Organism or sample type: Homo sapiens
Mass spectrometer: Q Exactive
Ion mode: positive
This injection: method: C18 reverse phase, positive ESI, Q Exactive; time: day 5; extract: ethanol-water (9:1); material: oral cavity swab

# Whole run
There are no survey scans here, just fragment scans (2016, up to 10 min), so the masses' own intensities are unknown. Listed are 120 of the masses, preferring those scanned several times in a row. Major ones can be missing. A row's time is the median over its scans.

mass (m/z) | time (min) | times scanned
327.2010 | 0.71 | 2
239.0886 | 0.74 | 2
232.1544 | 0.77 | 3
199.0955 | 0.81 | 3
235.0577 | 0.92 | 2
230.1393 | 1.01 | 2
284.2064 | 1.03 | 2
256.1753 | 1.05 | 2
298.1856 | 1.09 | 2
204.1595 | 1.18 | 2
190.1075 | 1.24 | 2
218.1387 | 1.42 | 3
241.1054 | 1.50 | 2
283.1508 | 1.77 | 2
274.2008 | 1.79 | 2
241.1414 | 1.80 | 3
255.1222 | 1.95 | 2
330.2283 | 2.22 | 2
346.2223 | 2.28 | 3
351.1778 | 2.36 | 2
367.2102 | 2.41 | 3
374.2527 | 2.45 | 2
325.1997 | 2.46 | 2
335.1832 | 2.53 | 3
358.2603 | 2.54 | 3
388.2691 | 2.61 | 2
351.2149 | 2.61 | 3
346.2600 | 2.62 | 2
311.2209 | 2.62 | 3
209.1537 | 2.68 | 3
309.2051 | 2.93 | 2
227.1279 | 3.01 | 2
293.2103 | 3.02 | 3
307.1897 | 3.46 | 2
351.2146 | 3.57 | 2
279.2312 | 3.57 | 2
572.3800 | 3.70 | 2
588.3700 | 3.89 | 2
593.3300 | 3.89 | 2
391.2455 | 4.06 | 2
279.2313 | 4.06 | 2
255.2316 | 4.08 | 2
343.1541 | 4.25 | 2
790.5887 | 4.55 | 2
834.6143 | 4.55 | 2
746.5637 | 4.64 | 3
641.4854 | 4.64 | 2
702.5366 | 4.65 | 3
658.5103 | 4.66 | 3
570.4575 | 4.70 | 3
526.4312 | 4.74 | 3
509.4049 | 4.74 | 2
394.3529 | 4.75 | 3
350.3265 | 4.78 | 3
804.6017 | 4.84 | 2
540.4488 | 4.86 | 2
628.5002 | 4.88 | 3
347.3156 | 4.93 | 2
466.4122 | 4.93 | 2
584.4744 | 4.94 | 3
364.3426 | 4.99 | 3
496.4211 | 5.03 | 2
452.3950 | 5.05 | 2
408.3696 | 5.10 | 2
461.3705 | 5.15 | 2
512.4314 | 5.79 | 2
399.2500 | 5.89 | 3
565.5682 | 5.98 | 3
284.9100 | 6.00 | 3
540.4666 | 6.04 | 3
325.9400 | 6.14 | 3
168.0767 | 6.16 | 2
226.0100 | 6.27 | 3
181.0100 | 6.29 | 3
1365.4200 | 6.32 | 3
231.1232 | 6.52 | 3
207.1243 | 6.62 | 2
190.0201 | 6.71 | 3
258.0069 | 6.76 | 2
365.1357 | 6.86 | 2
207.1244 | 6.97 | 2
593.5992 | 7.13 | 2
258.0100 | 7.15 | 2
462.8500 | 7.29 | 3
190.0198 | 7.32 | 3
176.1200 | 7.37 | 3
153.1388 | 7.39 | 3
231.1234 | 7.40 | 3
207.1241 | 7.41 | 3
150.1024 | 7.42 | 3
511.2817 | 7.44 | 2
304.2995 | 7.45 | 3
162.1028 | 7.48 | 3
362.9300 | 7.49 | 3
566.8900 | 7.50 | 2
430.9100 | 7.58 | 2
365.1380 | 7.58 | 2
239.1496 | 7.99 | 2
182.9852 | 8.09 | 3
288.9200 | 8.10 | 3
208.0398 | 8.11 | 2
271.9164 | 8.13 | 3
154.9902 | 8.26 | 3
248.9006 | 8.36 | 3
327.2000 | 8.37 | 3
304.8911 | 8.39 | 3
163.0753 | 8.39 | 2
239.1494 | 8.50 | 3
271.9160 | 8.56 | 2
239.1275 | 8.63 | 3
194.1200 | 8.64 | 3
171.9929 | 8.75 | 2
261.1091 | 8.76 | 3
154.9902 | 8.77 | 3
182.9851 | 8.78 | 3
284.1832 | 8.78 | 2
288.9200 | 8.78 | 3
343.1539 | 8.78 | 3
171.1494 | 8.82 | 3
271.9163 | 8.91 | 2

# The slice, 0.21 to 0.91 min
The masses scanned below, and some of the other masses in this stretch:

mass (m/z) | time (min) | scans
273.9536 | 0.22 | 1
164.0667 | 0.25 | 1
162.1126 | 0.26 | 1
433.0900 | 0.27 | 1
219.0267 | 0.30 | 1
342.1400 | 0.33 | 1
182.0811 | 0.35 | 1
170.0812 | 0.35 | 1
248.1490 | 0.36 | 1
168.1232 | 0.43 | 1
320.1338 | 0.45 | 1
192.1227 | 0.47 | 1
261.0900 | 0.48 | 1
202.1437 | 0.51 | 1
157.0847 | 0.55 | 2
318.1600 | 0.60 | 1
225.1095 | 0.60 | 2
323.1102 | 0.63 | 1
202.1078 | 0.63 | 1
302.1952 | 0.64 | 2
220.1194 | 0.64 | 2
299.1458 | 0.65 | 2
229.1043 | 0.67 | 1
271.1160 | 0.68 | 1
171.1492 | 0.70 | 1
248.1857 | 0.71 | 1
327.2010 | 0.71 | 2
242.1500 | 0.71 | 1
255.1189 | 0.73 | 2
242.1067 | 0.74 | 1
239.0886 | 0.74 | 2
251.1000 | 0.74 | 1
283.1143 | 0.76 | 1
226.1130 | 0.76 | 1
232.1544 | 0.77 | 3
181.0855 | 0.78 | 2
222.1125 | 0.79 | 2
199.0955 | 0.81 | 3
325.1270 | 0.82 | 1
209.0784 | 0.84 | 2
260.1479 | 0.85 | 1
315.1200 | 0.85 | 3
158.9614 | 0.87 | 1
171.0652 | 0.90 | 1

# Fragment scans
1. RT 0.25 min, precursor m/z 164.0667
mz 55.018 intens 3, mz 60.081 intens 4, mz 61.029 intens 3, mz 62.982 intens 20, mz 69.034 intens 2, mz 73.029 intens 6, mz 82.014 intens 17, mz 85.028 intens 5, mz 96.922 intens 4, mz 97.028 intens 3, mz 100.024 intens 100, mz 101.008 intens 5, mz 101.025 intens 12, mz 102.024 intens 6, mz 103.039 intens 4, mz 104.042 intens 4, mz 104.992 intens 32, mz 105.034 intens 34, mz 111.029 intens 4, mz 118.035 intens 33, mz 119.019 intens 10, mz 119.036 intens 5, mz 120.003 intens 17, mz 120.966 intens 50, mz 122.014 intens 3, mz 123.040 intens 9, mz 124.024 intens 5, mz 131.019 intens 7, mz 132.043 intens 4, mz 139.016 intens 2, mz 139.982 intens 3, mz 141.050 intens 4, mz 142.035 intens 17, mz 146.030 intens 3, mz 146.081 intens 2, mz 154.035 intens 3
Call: Neutral losses: C3H9N to 104.992. By mass alone: 85.028 C4H5O2+, 73.029 C3H5O2+.

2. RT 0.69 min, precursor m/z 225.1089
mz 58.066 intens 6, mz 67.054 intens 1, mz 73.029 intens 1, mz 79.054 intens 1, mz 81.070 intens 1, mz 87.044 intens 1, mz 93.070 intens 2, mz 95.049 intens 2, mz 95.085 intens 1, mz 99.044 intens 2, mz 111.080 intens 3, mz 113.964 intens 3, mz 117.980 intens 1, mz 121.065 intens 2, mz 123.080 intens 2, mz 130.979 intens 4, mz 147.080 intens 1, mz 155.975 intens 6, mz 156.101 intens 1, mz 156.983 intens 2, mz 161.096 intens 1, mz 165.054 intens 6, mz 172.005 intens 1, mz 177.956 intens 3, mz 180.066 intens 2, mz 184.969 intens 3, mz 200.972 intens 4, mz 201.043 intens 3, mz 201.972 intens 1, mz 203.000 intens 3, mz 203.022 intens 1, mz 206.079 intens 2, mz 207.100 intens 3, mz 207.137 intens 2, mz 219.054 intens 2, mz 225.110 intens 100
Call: Likely formula C10H18O4 ([M+Na]+, ion C10H18NaO4+).

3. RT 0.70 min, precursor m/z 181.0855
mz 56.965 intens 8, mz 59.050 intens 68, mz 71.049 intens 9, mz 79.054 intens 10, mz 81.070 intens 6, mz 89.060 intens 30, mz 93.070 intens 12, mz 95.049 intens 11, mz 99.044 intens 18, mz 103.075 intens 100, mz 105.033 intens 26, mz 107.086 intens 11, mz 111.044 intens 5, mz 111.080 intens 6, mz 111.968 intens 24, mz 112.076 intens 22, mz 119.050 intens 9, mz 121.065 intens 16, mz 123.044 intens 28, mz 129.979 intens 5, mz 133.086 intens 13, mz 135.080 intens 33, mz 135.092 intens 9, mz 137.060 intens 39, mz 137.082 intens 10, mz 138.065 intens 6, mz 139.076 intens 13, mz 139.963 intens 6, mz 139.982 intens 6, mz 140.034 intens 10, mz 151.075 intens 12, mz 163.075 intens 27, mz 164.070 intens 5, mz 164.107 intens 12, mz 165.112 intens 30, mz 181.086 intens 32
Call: Likely formula C10H12O3 ([M+H]+, ion C10H13O3+). A better scan would help confirm this.
Annotated peaks: 181.086 C10H13O3+ (precursor); 163.075 C10H11O2+ (H2O lost); 151.075 C9H11O2+ (CH2O lost); 139.076 C8H11O2+ (C2H2O lost); 137.060 C8H9O2+ (C2H4O lost); 135.080 C9H11O+ (CH2O2 lost); 123.044 C7H7O2+ (C3H6O lost); 121.065 C8H9O+ (C2H4O2 lost); 119.050 C8H7O+ (C2H6O2 lost); 111.080 C7H11O+ (C3H2O2 lost); 111.044 C6H7O2+ (C4H6O lost); 107.086 C8H11+ (C2H2O3 lost); 105.033 C7H5O+ (C3H8O2 lost); 99.044 C5H7O2+ (C5H6O lost); 95.049 C6H7O+ (C4H6O2 lost); 93.070 C7H9+ (C3H4O3 lost); 89.060 C4H9O2+ (C6H4O lost); 81.070 C6H9+ (C4H4O3 lost); 79.054 C6H7+ (C4H6O3 lost); 71.049 C4H7O+ (C6H6O2 lost); 59.050 C3H7O+ (C7H6O2 lost)

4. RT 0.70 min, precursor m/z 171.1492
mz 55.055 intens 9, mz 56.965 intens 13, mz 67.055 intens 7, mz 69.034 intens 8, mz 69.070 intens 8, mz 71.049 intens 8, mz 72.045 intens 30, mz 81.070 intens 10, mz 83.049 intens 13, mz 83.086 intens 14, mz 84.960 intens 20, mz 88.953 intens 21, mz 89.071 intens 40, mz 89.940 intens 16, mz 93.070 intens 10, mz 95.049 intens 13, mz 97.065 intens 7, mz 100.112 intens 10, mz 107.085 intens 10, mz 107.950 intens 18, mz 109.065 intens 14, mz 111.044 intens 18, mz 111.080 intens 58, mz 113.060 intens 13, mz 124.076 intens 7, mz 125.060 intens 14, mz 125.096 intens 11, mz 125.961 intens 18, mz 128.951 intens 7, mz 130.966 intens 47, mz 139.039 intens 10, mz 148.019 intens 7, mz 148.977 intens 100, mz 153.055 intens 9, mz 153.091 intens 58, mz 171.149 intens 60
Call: Likely formula C9H18N2O ([M+H]+, ion C9H19N2O+). Much of the strong signal is not assigned to this ion.

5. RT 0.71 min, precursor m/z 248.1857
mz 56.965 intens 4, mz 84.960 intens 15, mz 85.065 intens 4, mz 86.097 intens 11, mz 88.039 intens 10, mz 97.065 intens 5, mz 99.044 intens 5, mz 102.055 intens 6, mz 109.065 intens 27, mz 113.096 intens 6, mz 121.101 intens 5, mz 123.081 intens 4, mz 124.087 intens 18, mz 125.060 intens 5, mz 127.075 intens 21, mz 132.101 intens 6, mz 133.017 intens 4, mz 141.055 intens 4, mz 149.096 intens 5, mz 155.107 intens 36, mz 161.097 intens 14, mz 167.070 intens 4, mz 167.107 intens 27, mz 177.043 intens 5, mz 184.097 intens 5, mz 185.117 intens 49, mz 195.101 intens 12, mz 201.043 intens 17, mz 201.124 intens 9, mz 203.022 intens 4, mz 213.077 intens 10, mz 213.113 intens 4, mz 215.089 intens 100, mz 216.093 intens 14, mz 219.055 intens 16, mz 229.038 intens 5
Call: Likely formula C12H22O4 ([M+NH4]+, ion C12H26NO4+).

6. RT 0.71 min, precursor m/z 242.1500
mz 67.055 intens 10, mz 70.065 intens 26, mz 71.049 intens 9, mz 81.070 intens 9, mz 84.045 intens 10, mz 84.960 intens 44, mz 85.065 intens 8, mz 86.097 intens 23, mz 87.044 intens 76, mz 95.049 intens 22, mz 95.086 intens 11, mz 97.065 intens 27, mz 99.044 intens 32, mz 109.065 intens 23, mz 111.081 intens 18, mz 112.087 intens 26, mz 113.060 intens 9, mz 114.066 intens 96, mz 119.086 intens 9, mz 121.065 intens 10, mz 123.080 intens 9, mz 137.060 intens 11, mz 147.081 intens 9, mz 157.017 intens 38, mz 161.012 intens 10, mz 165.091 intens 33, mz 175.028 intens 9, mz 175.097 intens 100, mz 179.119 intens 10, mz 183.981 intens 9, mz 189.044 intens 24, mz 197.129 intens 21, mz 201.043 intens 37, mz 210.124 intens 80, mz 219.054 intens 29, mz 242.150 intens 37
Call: Neutral losses: CH4O to 210.124, CH3NO to 197.129. By mass alone: 119.086 C9H11+, 95.086 C7H11+, 87.044 C4H7O2+, 86.097 C5H12N+, 84.045 C4H6NO+, 81.070 C6H9+, 71.049 C4H7O+, 70.065 C4H8N+, 67.055 C5H7+. Possible markers: 86.097 (leucine or isoleucine immonium), 70.065 (proline immonium).

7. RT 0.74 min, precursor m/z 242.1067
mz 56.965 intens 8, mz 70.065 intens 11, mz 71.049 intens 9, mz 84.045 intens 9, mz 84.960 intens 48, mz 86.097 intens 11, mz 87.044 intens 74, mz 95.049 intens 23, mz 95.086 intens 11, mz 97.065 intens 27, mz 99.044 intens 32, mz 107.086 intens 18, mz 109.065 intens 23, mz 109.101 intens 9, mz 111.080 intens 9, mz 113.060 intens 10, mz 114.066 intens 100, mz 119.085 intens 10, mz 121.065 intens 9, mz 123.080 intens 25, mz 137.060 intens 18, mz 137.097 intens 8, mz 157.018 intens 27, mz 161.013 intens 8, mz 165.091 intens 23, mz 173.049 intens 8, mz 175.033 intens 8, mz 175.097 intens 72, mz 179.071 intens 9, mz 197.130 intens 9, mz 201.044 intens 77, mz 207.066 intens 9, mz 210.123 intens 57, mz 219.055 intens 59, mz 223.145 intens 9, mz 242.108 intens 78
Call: By mass alone: 137.097 C9H13O+, 119.085 C9H11+, 109.101 C8H13+, 107.086 C8H11+, 95.086 C7H11+, 86.097 C5H12N+, 84.045 C4H6NO+, 71.049 C4H7O+, 70.065 C4H8N+.

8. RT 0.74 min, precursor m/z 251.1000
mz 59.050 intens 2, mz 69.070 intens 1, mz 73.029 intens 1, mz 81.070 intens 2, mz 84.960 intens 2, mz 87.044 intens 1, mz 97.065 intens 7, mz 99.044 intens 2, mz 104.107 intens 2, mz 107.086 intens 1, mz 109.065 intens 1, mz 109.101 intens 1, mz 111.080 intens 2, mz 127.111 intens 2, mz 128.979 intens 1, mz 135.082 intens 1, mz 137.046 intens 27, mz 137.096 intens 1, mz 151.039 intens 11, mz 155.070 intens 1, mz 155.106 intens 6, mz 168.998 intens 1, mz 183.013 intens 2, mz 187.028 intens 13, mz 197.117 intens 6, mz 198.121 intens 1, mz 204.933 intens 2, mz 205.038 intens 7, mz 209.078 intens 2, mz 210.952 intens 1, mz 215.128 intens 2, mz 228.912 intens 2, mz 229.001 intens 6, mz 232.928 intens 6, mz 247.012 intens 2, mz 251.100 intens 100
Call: By mass alone: 104.107 C5H14NO+, 81.070 C6H9+, 73.029 C3H5O2+, 59.050 C3H7O+.

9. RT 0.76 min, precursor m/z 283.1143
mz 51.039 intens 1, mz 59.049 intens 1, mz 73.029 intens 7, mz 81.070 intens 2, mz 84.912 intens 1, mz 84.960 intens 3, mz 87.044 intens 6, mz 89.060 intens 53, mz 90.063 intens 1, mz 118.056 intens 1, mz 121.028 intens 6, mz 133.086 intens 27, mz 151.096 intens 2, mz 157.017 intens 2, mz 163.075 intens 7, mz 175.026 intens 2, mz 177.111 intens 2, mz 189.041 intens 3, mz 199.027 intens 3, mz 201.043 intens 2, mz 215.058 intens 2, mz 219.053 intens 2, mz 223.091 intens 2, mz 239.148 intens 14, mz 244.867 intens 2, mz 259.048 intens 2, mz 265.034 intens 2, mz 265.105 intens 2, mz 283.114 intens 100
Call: Best ion formula, uncertain: C12H20NaO6+.
Annotated peaks: 283.114 C12H20NaO6+ (precursor); 177.111 C8H17O4+ (C4H3NaO2 lost); 163.075 C10H11O2+; 133.086 C6H13O3+ (C6H7NaO3 lost); 121.028 C7H5O2+; 89.060 C4H9O2+ (C8H11NaO4 lost); 87.044 C4H7O2+ (C8H13NaO4 lost); 73.029 C3H5O2+

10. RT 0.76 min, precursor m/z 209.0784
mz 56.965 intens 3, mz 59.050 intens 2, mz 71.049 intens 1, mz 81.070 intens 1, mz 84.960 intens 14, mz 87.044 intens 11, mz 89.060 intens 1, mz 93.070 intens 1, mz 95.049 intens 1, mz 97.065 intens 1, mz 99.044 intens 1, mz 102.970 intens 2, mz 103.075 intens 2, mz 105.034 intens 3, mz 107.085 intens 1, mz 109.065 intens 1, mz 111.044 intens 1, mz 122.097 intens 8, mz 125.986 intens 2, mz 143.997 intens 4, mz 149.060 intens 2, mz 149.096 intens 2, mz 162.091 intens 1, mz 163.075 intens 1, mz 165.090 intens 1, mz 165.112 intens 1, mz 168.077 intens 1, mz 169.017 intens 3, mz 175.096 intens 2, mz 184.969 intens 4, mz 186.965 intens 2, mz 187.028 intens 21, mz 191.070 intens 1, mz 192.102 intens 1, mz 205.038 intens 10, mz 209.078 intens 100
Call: Ion formula C9H14NaO4+; adduct and structure open. This ion alone may not settle the call.

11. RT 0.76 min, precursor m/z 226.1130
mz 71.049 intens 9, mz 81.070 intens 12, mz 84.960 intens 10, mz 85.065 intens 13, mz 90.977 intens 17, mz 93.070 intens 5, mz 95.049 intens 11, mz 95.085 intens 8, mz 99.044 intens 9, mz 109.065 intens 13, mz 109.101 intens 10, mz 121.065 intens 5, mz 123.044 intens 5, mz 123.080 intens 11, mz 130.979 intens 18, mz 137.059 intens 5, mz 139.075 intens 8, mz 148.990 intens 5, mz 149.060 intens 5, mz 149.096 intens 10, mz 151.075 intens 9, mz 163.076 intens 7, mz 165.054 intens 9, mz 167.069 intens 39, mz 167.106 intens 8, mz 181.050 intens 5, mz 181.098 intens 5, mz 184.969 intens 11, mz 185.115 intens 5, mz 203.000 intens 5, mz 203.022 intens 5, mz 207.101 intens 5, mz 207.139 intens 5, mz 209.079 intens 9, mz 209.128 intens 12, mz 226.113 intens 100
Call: Best ion formula, uncertain: C10H18NaO4+. What was isolated is the M+1 isotope of that ion.

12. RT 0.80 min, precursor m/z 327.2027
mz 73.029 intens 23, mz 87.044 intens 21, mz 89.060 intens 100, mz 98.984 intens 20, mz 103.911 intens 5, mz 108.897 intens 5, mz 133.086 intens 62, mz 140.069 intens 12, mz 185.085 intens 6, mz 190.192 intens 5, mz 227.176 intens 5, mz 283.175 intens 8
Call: [M+H]+ of C14H30O8; best candidate, uncertain: heptaethylene glycol, OCCOCCOCCOCCOCCOCCOCCO. Likely class: Organooxygen compounds.
Annotated peaks: 283.175 C12H27O7+ (C2H4O lost); 133.086 C6H13O3+ (C8H18O5 lost); 89.060 C4H9O2+; 87.044 C4H7O2+; 73.029 C3H5O2+
Possible structures for C14H30O8 [M+H]+ (probability): heptaethylene glycol, OCCOCCOCCOCCOCCOCCOCCO, p=0.57; other, p=0.43

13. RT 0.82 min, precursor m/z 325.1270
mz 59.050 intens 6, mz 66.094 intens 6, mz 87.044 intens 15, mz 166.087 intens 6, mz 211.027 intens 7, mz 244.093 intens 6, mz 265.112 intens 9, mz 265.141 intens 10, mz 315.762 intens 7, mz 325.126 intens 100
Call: Best ion formula, uncertain: C14H22NaO7+. A better scan would help confirm this.
Annotated peaks: 325.126 C14H22NaO7+ (precursor); 87.044 C4H7O2+; 59.050 C3H7O+
Possible structures for C14H22O7 [M+Na]+ (probability): CC(=O)OC1OC(C2COC(C)(C)O2)C2OC(C)(C)OC12, p=0.17; CC(=O)OC1OC2COC(C)(C)OC2C2OC(C)(C)OC12, p=0.07; CC(=O)OC1C(C2COC(C)(C)O2)OC2OC(C)(C)OC21, p=0.06; CC(=O)OCC1OC2OC(C)(C)OC2C2OC(C)(C)OC12, p=0.05; other, p=0.65

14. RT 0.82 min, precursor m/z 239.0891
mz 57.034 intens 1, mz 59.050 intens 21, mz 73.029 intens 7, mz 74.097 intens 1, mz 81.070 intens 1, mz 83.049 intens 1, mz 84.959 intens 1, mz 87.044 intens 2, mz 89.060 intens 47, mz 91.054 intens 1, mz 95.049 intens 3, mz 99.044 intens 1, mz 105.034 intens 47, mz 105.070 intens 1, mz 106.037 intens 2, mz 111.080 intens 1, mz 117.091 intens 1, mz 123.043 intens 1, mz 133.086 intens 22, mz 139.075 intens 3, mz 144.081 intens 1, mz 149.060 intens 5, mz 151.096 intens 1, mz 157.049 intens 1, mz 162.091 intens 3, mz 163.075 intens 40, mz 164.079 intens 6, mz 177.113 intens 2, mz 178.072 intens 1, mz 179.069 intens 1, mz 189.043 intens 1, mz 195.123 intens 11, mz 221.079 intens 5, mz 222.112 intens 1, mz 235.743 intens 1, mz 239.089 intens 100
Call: Best ion formula, uncertain: C10H16NaO5+. A better scan would help confirm this.
Annotated peaks: 239.089 C10H16NaO5+ (precursor); 221.079 C10H14NaO4+ (H2O lost); 163.075 C10H11O2+; 149.060 C9H9O2+; 139.075 C8H11O2+ (C2H5NaO3 lost); 133.086 C6H13O3+ (C4H3NaO2 lost); 105.034 C7H5O+; 95.049 C6H7O+ (C4H9NaO4 lost); 89.060 C4H9O2+ (C6H7NaO3 lost); 73.029 C3H5O2+ (C7H11NaO3 lost); 59.050 C3H7O+ (C7H9NaO4 lost)

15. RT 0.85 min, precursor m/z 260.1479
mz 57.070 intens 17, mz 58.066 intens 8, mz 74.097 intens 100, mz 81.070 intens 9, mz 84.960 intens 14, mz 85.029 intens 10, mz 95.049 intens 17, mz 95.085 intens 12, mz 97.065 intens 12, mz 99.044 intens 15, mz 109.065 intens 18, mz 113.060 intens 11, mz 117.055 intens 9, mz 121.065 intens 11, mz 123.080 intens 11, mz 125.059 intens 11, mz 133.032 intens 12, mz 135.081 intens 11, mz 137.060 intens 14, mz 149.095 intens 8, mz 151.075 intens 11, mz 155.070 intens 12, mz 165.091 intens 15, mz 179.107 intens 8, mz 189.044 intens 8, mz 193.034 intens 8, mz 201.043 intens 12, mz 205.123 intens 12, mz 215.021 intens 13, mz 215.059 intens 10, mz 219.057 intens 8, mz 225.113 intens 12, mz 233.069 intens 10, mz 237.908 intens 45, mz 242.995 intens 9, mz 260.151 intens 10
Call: Likely formula C12H21NO5 ([M+H]+, ion C12H22NO5+). A better scan would help confirm this.
Annotated peaks: 260.151 C12H22NO5+ (precursor); 225.113 C12H17O4+ (H2O + NH3 lost); 179.107 C11H15O2+; 165.091 C10H13O2+; 155.070 C8H11O3+ (C4H11NO2 lost); 151.075 C9H11O2+; 149.095 C10H13O+; 137.060 C8H9O2+; 135.081 C9H11O+; 125.059 C7H9O2+ (C5H13NO3 lost); 123.080 C8H11O+ (C4H11NO4 lost); 121.065 C8H9O+; 117.055 C5H9O3+ (C7H13NO2 lost); 113.060 C6H9O2+ (C6H13NO3 lost); 109.065 C7H9O+ (C5H13NO4 lost); 99.044 C5H7O2+ (C7H15NO3 lost); 97.065 C6H9O+ (C6H13NO4 lost); 95.085 C7H11+ (C5H11NO5 lost); 95.049 C6H7O+ (C6H15NO4 lost); 85.029 C4H5O2+ (C8H17NO3 lost); 81.070 C6H9+ (C6H13NO5 lost); 74.097 C4H12N+ (C8H10O5 lost); 58.066 C3H8N+; 57.070 C4H9+

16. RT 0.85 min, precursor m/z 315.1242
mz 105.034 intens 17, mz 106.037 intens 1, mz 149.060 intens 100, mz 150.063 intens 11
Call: [M+H]+ of C18H18O5, probably Diethylene glycol dibenzoate, O=C(OCCOCCOC(=O)c1ccccc1)c1ccccc1.
Annotated peaks: 149.060 C9H9O2+ (*CCOC(=O)c1ccccc1); 105.034 C7H5O+ benzoyl
Possible structures for C18H18O5 [M+H]+ (probability): Diethylene glycol dibenzoate, O=C(OCCOCCOC(=O)c1ccccc1)c1ccccc1, p=0.84; other, p=0.16

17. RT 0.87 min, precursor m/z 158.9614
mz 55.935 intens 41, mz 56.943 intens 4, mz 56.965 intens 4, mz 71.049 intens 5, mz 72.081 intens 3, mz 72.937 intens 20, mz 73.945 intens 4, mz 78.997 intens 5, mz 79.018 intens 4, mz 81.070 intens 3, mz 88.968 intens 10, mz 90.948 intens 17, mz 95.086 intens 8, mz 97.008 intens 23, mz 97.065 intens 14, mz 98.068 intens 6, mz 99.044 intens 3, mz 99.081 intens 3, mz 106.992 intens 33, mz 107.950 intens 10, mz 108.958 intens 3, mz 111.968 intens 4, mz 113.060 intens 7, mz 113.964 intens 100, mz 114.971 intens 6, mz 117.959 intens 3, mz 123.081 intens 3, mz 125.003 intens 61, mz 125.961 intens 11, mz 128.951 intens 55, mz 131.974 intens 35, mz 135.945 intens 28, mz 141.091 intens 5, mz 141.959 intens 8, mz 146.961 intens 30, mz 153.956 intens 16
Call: Reads as salt cluster ion.

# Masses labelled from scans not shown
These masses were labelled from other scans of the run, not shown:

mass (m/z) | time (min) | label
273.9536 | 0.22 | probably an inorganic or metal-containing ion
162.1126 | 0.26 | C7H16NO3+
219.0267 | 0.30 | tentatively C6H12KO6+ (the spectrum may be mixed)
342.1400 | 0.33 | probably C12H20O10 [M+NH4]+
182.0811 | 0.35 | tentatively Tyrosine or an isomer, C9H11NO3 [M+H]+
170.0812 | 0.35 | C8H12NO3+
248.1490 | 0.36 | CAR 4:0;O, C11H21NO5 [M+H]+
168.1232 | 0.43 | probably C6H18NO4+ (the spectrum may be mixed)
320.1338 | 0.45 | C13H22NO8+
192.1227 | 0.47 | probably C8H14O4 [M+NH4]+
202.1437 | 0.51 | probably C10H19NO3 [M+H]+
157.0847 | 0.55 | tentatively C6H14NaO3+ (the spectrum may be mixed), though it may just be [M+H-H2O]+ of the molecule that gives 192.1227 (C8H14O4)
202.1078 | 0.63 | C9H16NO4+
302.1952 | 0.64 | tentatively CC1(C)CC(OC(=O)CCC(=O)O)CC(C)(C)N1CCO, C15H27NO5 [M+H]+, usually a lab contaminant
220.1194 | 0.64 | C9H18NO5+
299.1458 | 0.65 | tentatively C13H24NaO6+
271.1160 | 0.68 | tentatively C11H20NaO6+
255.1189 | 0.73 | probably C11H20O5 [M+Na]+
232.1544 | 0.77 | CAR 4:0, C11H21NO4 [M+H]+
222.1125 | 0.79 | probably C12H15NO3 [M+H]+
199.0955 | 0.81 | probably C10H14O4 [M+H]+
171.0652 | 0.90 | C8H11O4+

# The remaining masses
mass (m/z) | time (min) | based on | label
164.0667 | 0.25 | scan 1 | unknown
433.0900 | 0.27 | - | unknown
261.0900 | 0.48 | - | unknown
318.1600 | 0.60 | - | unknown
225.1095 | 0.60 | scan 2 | probably C10H18O4 [M+Na]+
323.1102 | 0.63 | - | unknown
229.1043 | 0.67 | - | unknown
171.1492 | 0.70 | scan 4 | probably C9H18N2O [M+H]+ (the spectrum may be mixed)
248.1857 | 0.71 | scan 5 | probably C12H22O4 [M+NH4]+
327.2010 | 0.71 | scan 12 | tentatively heptaethylene glycol, C14H30O8 [M+H]+, usually a lab contaminant
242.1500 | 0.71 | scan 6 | unknown
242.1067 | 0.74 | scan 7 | unknown
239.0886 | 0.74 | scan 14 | tentatively C10H16NaO5+
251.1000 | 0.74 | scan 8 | unknown
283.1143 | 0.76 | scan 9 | tentatively C12H20NaO6+
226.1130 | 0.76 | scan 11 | perhaps an isotope peak of C10H18NaO4+
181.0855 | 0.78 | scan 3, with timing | probably [M+H-H2O]+ of the molecule that gives 199.0955 (C10H14O4)
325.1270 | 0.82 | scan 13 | tentatively C14H22NaO7+
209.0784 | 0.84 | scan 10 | probably C9H14NaO4+
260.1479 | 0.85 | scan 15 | probably C12H21NO5 [M+H]+
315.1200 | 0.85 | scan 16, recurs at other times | likely Diethylene glycol dibenzoate, C18H18O5 [M+H]+, usually a lab contaminant (perhaps background, or a peak's tail)
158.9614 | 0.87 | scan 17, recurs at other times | probably a salt cluster ion (perhaps background, or a peak's tail)

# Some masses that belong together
- At 0.81 min, 2 masses probably come from one molecule, C10H14O4: 199.0955 [M+H]+ and 181.0855 [M+H-H2O]+.